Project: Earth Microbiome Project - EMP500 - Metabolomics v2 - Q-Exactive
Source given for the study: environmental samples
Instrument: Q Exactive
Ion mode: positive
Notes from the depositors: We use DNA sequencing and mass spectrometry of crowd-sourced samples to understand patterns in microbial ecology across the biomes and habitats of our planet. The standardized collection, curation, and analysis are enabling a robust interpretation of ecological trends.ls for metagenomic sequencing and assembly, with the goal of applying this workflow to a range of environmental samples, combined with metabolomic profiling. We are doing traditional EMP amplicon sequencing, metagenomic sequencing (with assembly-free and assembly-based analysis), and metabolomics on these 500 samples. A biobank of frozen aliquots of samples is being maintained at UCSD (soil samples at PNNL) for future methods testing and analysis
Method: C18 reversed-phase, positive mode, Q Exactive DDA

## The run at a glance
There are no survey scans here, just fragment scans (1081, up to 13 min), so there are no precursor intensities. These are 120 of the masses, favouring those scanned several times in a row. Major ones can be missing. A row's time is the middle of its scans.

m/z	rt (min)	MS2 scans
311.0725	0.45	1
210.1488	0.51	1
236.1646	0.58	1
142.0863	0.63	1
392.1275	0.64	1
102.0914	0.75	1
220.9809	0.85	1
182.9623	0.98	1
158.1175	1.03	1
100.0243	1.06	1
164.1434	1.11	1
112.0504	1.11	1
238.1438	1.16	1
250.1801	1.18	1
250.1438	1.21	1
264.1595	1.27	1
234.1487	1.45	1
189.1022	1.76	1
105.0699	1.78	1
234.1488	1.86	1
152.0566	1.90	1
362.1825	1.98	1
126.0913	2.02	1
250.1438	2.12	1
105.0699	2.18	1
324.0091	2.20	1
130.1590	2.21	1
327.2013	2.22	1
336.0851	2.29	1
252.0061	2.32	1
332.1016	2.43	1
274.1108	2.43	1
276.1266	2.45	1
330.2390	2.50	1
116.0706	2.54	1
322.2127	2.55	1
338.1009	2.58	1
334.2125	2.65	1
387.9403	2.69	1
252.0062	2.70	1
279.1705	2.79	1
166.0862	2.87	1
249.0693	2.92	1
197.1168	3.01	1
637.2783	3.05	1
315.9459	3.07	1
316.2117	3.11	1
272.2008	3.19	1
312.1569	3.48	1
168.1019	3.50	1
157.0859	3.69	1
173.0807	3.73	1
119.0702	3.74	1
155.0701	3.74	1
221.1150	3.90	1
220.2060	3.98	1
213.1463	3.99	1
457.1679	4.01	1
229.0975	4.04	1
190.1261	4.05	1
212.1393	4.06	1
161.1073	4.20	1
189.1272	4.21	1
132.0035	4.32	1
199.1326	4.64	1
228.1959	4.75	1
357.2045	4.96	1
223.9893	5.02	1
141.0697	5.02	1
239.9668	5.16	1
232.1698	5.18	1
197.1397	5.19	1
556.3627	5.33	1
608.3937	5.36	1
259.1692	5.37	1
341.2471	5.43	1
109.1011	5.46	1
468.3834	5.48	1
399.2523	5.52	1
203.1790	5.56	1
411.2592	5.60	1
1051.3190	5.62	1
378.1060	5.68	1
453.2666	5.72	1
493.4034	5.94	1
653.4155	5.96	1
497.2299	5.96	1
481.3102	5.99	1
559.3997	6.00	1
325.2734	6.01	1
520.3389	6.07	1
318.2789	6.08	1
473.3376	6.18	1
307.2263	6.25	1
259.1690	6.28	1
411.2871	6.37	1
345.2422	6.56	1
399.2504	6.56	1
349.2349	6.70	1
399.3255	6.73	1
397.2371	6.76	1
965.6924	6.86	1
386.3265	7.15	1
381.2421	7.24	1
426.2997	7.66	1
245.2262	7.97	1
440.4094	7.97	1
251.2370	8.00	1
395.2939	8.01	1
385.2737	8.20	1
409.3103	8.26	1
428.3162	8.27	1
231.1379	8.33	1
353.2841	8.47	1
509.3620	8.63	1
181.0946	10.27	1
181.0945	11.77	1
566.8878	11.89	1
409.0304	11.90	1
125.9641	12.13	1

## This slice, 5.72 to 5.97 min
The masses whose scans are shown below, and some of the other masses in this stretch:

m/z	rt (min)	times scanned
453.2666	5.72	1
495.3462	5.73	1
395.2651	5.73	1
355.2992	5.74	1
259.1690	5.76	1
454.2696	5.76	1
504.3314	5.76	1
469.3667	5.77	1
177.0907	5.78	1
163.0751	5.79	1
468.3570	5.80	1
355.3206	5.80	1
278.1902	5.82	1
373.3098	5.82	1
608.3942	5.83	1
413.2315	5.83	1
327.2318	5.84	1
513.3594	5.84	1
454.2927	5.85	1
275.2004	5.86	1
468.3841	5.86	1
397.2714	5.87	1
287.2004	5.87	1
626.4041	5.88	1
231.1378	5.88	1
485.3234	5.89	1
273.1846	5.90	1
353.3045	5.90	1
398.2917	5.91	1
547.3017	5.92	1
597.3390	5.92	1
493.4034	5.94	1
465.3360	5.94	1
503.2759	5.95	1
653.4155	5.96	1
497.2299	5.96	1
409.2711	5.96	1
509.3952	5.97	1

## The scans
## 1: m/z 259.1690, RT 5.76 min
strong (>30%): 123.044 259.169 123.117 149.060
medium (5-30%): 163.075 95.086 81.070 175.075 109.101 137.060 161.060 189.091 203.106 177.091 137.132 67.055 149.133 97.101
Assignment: Composition C17H23O2+; not identified further.
Fragment ions: 67.055 = C5H7+ (C12H16O2 lost); 81.070 = C6H9+ (C11H14O2 lost); 95.086 = C7H11+ (C10H12O2 lost); 97.101 = C7H13+ (C10H10O2 lost); 109.101 = C8H13+ (C9H10O2 lost); 123.044 = C7H7O2+ (C10H16 lost); 123.117 = C9H15+ (C8H8O2 lost); 137.060 = C8H9O2+ (C9H14 lost); 137.132 = C10H17+ (C7H6O2 lost); 149.060 = C9H9O2+ (C8H14 lost); 149.133 = C11H17+ (C6H6O2 lost); 161.060 = C10H9O2+ (C7H14 lost); 163.075 = C10H11O2+ (C7H12 lost); 175.075 = C11H11O2+ (C6H12 lost); 177.091 = C11H13O2+ (C6H10 lost); 189.091 = C12H13O2+ (C5H10 lost); 203.106 = C13H15O2+ (C4H8 lost); 259.169 = C17H23O2+ (precursor)

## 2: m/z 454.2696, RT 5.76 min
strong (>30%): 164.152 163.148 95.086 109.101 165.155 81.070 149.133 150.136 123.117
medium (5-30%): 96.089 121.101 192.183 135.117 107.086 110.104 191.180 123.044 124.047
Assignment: Fragments with one fitting formula: 163.148 C12H19+, 149.133 C11H17+, 135.117 C10H15+, 123.117 C9H15+, 123.044 C7H7O2+, 121.101 C9H13+, 109.101 C8H13+, 107.086 C8H11+, 95.086 C7H11+, 81.070 C6H9+. No confident formula. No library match.

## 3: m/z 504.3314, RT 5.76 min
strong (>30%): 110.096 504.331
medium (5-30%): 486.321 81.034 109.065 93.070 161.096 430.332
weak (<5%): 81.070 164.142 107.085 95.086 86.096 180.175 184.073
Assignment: Composition C29H46NO6+; not identified further.
Fragment ions: 81.034 = C5H5O+; 93.070 = C7H9+; 109.065 = C7H9O+; 110.096 = C7H12N+; 161.096 = C11H13O+; 430.332 = C27H44NO3+ (C2H2O3 lost); 486.321 = C29H44NO5+ (H2O lost); 504.331 = C29H46NO6+ (precursor)

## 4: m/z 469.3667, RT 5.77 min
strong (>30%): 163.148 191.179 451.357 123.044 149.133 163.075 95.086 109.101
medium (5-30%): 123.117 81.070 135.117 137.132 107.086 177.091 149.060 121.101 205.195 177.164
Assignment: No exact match. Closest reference: Allobetulin, CC1(C)CCC23CCC4(C)C(CCC5C6(C)CCC(O)C(C)(C)C6CCC54C)C2C1OC3 ([M+H-H2O]+ 425.3778), shifted by +43.9898 (+CO2). That gives C31H49O3+. Probably a carboxyl group added; the site is not known. The scaffold is a hypothesis.
Fragment ions: 81.070 = C6H9+; 95.086 = C7H11+; 107.086 = C8H11+; 109.101 = C8H13+; 121.101 = C9H13+; 123.044 = C7H7O2+; 123.117 = C9H15+; 135.117 = C10H15+; 137.132 = C10H17+; 149.060 = C9H9O2+; 149.133 = C11H17+; 163.075 = C10H11O2+; 163.148 = C12H19+; 177.091 = C11H13O2+; 177.164 = C13H21+; 191.179 = C14H23+; 205.195 = C15H25+; 451.357 = C31H47O2+ (H2O lost)

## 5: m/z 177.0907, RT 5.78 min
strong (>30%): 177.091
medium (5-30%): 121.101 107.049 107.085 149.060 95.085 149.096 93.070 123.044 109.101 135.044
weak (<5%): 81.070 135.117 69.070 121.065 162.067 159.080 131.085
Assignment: Composition C11H13O2+; not identified further.
Fragment ions: 69.070 = C5H9+ (C6H4O2 lost); 81.070 = C6H9+ (C5H4O2 lost); 93.070 = C7H9+ (C4H4O2 lost); 95.085 = C7H11+ (C4H2O2 lost); 107.049 = C7H7O+ (C4H6O lost); 107.085 = C8H11+ (C3H2O2 lost); 121.065 = C8H9O+ (C3H4O lost); 121.101 = C9H13+ (C2O2 lost); 123.044 = C7H7O2+ (C4H6 lost); 131.085 = C10H11+ (CH2O2 lost); 135.044 = C8H7O2+ (C3H6 lost); 149.060 = C9H9O2+ (C2H4 lost); 149.096 = C10H13O+ (CO lost); 159.080 = C11H11O+ (H2O lost); 162.067 = C10H10O2+•; 177.091 = C11H13O2+ (precursor)

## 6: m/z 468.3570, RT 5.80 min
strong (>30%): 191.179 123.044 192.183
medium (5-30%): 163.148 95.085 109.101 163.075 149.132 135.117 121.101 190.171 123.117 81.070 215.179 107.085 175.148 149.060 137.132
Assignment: Fragments with one fitting formula: 163.148 C12H19+, 149.132 C11H17+, 137.132 C10H17+, 135.117 C10H15+, 123.117 C9H15+, 123.044 C7H7O2+, 121.101 C9H13+, 109.101 C8H13+, 107.085 C8H11+, 95.085 C7H11+, 81.070 C6H9+. No confident formula. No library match.

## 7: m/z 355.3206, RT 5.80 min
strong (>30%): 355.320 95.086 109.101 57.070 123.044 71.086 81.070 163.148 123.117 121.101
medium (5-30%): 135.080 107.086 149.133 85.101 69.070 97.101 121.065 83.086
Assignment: Composition C22H43O3+; not identified further.
Fragment ions: 57.070 = C4H9+; 69.070 = C5H9+; 71.086 = C5H11+; 81.070 = C6H9+; 83.086 = C6H11+; 85.101 = C6H13+; 95.086 = C7H11+; 97.101 = C7H13+; 107.086 = C8H11+; 109.101 = C8H13+; 121.065 = C8H9O+; 121.101 = C9H13+; 123.117 = C9H15+; 135.080 = C9H11O+; 149.133 = C11H17+; 163.148 = C12H19+; 355.320 = C22H43O3+ (precursor)

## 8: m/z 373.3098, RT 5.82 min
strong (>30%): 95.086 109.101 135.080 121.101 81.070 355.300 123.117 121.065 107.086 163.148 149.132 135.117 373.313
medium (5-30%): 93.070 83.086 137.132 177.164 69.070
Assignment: Composition C25H41O2+; not identified further. Class: Prenol lipids.
Fragment ions: 69.070 = C5H9+; 81.070 = C6H9+; 83.086 = C6H11+; 93.070 = C7H9+; 95.086 = C7H11+; 107.086 = C8H11+; 109.101 = C8H13+; 121.065 = C8H9O+; 121.101 = C9H13+; 123.117 = C9H15+; 135.080 = C9H11O+; 135.117 = C10H15+; 137.132 = C10H17+; 149.132 = C11H17+; 163.148 = C12H19+; 177.164 = C13H21+ (C12H20O2 lost); 355.300 = C25H39O+ (H2O lost); 373.313 = C25H41O2+ (precursor)

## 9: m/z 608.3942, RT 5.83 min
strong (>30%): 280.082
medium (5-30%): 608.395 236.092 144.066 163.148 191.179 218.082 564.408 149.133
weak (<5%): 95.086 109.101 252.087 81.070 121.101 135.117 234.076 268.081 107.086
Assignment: Tentative formulas, best first: C37H54NO6+, score 0.71. If C37H54NO6+: assigned ions: 280.082 C13H14NO6+, 236.092 C12H14NO4+, 218.082 C12H12NO3+, 191.179 C14H23+, 163.148 C12H19+, 149.133 C11H17+, 144.066 C6H10NO3+, 95.086 C7H11+. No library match.

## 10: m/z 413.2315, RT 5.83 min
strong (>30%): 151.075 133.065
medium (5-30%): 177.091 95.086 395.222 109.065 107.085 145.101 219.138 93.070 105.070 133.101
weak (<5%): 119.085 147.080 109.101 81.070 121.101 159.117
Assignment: Composition C25H33O5+; not identified further.
Fragment ions: 81.070 = C6H9+; 93.070 = C7H9+; 95.086 = C7H11+; 105.070 = C8H9+; 107.085 = C8H11+; 109.065 = C7H9O+; 109.101 = C8H13+; 119.085 = C9H11+; 121.101 = C9H13+; 133.065 = C9H9O+; 133.101 = C10H13+; 145.101 = C11H13+; 147.080 = C10H11O+; 151.075 = C9H11O2+; 177.091 = C11H13O2+; 219.138 = C14H19O2+ (C11H14O3 lost); 395.222 = C25H31O4+ (H2O lost)

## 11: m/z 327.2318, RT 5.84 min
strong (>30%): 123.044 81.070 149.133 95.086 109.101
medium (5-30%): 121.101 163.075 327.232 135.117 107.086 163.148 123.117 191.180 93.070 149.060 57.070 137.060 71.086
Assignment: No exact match. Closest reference: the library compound, CC(C)=CCCC(C)=CCCC(C)=CCC=C(C)CCc1cc(O)ccc1O ([M+H]+ 383.2945), shifted by -56.0626 (-C4H8). Likely C22H30O2, observed as [M+H]+. Treat the relationship as a lead only.
Fragment ions: 81.070 = C6H9+; 93.070 = C7H9+; 95.086 = C7H11+; 107.086 = C8H11+; 109.101 = C8H13+; 121.101 = C9H13+; 123.044 = C7H7O2+; 123.117 = C9H15+; 135.117 = C10H15+ (C12H16O2 lost); 137.060 = C8H9O2+ (C14H22 lost); 149.060 = C9H9O2+ (C13H22 lost); 149.133 = C11H17+ (C11H14O2 lost); 163.075 = C10H11O2+ (C12H20 lost); 163.148 = C12H19+ (C10H12O2 lost); 191.180 = C14H23+ (C8H8O2 lost); 327.232 = C22H31O2+ (precursor)

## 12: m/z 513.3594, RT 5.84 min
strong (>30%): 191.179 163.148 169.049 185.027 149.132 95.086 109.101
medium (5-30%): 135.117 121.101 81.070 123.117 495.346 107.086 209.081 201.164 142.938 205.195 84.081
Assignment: Fragments with one fitting formula: 169.049 C8H9O4+, 163.148 C12H19+, 149.132 C11H17+, 135.117 C10H15+, 123.117 C9H15+, 121.101 C9H13+, 109.101 C8H13+, 107.086 C8H11+, 95.086 C7H11+, 84.081 C5H10N+, 81.070 C6H9+. No confident formula. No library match.

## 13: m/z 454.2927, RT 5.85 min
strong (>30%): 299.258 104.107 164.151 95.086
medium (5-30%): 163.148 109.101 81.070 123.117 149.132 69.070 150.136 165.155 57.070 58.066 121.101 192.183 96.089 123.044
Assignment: Fragments with one fitting formula: 163.148 C12H19+, 149.132 C11H17+, 123.117 C9H15+, 123.044 C7H7O2+, 121.101 C9H13+, 109.101 C8H13+, 104.107 C5H14NO+, 95.086 C7H11+, 81.070 C6H9+, 69.070 C5H9+, 58.066 C3H8N+, 57.070 C4H9+. No confident formula. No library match.

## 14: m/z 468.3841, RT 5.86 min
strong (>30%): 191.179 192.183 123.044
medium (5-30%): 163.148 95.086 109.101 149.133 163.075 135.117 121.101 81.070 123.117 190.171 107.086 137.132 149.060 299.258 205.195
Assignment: Fragments with one fitting formula: 163.148 C12H19+, 149.133 C11H17+, 137.132 C10H17+, 135.117 C10H15+, 123.117 C9H15+, 123.044 C7H7O2+, 121.101 C9H13+, 109.101 C8H13+, 107.086 C8H11+, 95.086 C7H11+, 81.070 C6H9+. No confident formula. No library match.

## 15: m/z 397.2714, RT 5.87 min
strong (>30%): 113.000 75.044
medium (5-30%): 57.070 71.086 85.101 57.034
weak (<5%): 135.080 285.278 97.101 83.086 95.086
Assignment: Ion C19H42O6P+, likely [M+H]+ of C19H41O6P; structure open. Class: Glycerophospholipids.
Fragment ions: 57.034 = C3H5O+; 57.070 = C4H9+; 71.086 = C5H11+; 75.044 = C3H7O2+; 85.101 = C6H13+; 113.000 = CH6O4P+
Possible structures for C19H41O6P [M+H]+ (probability): CCCCCCCCCCCCCCCOCC(O)COP(=O)(O)OC (in silico): 13%; other: 87%

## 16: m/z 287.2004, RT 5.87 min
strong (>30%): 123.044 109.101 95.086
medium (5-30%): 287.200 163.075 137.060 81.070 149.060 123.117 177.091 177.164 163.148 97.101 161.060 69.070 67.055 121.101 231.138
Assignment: Composition C19H27O2+; not identified further.
Fragment ions: 67.055 = C5H7+; 69.070 = C5H9+; 81.070 = C6H9+; 95.086 = C7H11+ (C12H16O2 lost); 97.101 = C7H13+ (C12H14O2 lost); 109.101 = C8H13+ (C11H14O2 lost); 121.101 = C9H13+ (C10H14O2 lost); 123.044 = C7H7O2+ (C12H20 lost); 123.117 = C9H15+ (C10H12O2 lost); 137.060 = C8H9O2+ (C11H18 lost); 149.060 = C9H9O2+ (C10H18 lost); 161.060 = C10H9O2+ (C9H18 lost); 163.075 = C10H11O2+ (C9H16 lost); 163.148 = C12H19+ (C7H8O2 lost); 177.091 = C11H13O2+ (C8H14 lost); 177.164 = C13H21+ (C6H6O2 lost); 231.138 = C15H19O2+ (C4H8 lost); 287.200 = C19H27O2+ (precursor)

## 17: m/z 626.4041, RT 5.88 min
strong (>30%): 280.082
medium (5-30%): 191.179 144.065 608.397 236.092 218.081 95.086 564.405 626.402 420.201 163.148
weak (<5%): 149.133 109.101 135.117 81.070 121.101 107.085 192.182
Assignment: Best ion formula, uncertain: C37H56NO7+.
Fragment ions: 81.070 = C6H9+; 95.086 = C7H11+; 109.101 = C8H13+; 121.101 = C9H13+; 135.117 = C10H15+; 144.065 = C6H10NO3+; 149.133 = C11H17+; 163.148 = C12H19+; 191.179 = C14H23+; 218.081 = C12H12NO3+; 236.092 = C12H14NO4+; 280.082 = C13H14NO6+; 420.201 = C22H30NO7+; 564.405 = C36H54NO4+ (CH2O3 lost); 626.402 = C37H56NO7+ (precursor)

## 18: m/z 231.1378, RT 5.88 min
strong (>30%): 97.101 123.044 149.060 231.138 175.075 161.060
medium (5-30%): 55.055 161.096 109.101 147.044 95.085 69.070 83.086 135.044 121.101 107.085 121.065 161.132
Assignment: Composition C15H19O2+; not identified further.
Fragment ions: 55.055 = C4H7+ (C11H12O2 lost); 69.070 = C5H9+ (C10H10O2 lost); 83.086 = C6H11+ (C9H8O2 lost); 95.085 = C7H11+ (C8H8O2 lost); 97.101 = C7H13+ (C8H6O2 lost); 107.085 = C8H11+ (C7H8O2 lost); 109.101 = C8H13+ (C7H6O2 lost); 121.065 = C8H9O+ (C7H10O lost); 121.101 = C9H13+ (C6H6O2 lost); 123.044 = C7H7O2+ (C8H12 lost); 135.044 = C8H7O2+ (C7H12 lost); 147.044 = C9H7O2+ (C6H12 lost); 149.060 = C9H9O2+ (C6H10 lost); 161.060 = C10H9O2+ (C5H10 lost); 161.096 = C11H13O+ (C4H6O lost); 161.132 = C12H17+ (C3H2O2 lost); 175.075 = C11H11O2+ (C4H8 lost); 231.138 = C15H19O2+ (precursor)

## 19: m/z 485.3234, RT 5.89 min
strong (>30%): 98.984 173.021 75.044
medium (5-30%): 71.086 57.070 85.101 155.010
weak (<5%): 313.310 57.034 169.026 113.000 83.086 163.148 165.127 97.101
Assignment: Tentatively the lipid LPG O-17:0 (C23H49O8P, [M+H]+).
Fragment ions: 57.034 = C3H5O+; 57.070 = C4H9+; 71.086 = C5H11+; 75.044 = C3H7O2+; 85.101 = C6H13+; 98.984 = H4O4P+; 155.010 = C3H8O5P+; 169.026 = C4H10O5P+; 173.021 = C3H10O6P+; 313.310 = C20H41O2+ (C3H9O6P lost)

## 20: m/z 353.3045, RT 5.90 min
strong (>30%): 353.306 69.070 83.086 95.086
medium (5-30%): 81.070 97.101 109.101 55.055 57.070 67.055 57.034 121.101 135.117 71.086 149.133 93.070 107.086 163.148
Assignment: Composition C22H41O3+; not identified further. Class: Glycerolipids.
Fragment ions: 55.055 = C4H7+; 57.034 = C3H5O+; 57.070 = C4H9+; 67.055 = C5H7+; 69.070 = C5H9+; 71.086 = C5H11+; 81.070 = C6H9+; 83.086 = C6H11+; 93.070 = C7H9+; 95.086 = C7H11+; 97.101 = C7H13+; 107.086 = C8H11+; 109.101 = C8H13+; 121.101 = C9H13+; 135.117 = C10H15+; 149.133 = C11H17+; 163.148 = C12H19+ (C10H22O3 lost); 353.306 = C22H41O3+ (precursor)

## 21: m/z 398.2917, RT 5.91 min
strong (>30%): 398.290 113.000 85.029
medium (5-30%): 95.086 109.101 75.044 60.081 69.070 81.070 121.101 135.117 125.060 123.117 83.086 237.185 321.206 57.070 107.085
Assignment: Fragments with one fitting formula: 135.117 C10H15+, 125.060 C7H9O2+, 123.117 C9H15+, 121.101 C9H13+, 109.101 C8H13+, 107.085 C8H11+, 95.086 C7H11+, 85.029 C4H5O2+, 83.086 C6H11+, 81.070 C6H9+, 75.044 C3H7O2+, 69.070 C5H9+, 60.081 C3H10N+, 57.070 C4H9+. No confident formula. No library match.

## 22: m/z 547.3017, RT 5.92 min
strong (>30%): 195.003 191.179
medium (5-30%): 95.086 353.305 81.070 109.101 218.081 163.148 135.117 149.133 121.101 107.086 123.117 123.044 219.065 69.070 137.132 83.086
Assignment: Fragments with one fitting formula: 163.148 C12H19+, 149.133 C11H17+, 137.132 C10H17+, 135.117 C10H15+, 123.117 C9H15+, 123.044 C7H7O2+, 121.101 C9H13+, 109.101 C8H13+, 107.086 C8H11+, 95.086 C7H11+, 83.086 C6H11+, 81.070 C6H9+, 69.070 C5H9+. Tentative formulas, best first: C25H49NaO9P+, score 0.17. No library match.

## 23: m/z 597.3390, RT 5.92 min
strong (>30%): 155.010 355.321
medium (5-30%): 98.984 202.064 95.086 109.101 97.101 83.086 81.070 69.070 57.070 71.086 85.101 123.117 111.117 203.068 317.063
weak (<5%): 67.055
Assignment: Tentatively the lipid LPI 19:0 (C28H55O12P, [M+H-H2O]+).
Fragment ions: 57.070 = C4H9+; 67.055 = C5H7+; 69.070 = C5H9+; 71.086 = C5H11+; 81.070 = C6H9+; 83.086 = C6H11+; 85.101 = C6H13+; 95.086 = C7H11+; 97.101 = C7H13+; 98.984 = H4O4P+; 109.101 = C8H13+; 111.117 = C8H15+; 123.117 = C9H15+; 155.010 = C3H8O5P+; 317.063 = C9H18O10P+; 355.321 = C22H43O3+

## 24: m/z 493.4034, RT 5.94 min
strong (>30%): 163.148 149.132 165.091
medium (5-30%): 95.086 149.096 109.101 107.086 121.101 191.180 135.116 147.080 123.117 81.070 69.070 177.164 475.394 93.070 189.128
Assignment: Best ion formula, uncertain: C34H53O2+.
Fragment ions: 69.070 = C5H9+; 81.070 = C6H9+; 93.070 = C7H9+; 95.086 = C7H11+; 107.086 = C8H11+; 109.101 = C8H13+; 121.101 = C9H13+; 123.117 = C9H15+; 135.116 = C10H15+; 147.080 = C10H11O+; 149.096 = C10H13O+; 149.132 = C11H17+; 163.148 = C12H19+; 165.091 = C10H13O2+; 177.164 = C13H21+; 189.128 = C13H17O+; 191.180 = C14H23+; 475.394 = C34H51O+ (H2O lost)

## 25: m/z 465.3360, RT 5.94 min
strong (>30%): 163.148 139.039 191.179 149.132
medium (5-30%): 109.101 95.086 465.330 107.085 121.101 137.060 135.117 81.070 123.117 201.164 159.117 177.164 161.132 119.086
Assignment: Composition C31H45O3+; not identified further. Class: Prenol lipids.
Fragment ions: 81.070 = C6H9+; 95.086 = C7H11+; 107.085 = C8H11+; 109.101 = C8H13+; 119.086 = C9H11+; 121.101 = C9H13+; 123.117 = C9H15+; 135.117 = C10H15+; 137.060 = C8H9O2+; 139.039 = C7H7O3+; 149.132 = C11H17+; 159.117 = C12H15+; 161.132 = C12H17+; 163.148 = C12H19+; 177.164 = C13H21+; 191.179 = C14H23+; 201.164 = C15H21+

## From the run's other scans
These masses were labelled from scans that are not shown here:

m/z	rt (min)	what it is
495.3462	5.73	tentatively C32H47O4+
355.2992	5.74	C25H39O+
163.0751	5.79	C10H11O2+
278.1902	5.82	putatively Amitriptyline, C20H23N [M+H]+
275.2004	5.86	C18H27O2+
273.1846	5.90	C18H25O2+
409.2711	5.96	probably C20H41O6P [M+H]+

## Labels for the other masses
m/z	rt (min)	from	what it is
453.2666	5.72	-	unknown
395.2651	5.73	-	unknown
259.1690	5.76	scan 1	C17H23O2+
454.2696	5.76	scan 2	unknown
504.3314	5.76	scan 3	C29H46NO6+
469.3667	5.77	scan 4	C31H49O3+
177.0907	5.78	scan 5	C11H13O2+
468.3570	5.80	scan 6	unknown
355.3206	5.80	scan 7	C22H43O3+
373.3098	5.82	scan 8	C25H41O2+
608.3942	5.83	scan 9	unknown
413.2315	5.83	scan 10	C25H33O5+
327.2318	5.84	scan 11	probably C22H30O2 [M+H]+
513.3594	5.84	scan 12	unknown
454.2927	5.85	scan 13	unknown
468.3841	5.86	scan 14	unknown
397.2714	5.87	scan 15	probably C19H41O6P [M+H]+
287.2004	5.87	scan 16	C19H27O2+
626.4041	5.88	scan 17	tentatively C37H56NO7+
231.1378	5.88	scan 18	C15H19O2+
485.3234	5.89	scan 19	tentatively LPG O-17:0, C23H49O8P [M+H]+
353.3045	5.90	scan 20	C22H41O3+
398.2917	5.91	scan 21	unknown
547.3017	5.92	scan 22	unknown
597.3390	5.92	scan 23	tentatively LPI 19:0, C28H55O12P [M+H-H2O]+
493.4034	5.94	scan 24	tentatively C34H53O2+
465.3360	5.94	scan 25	C31H45O3+
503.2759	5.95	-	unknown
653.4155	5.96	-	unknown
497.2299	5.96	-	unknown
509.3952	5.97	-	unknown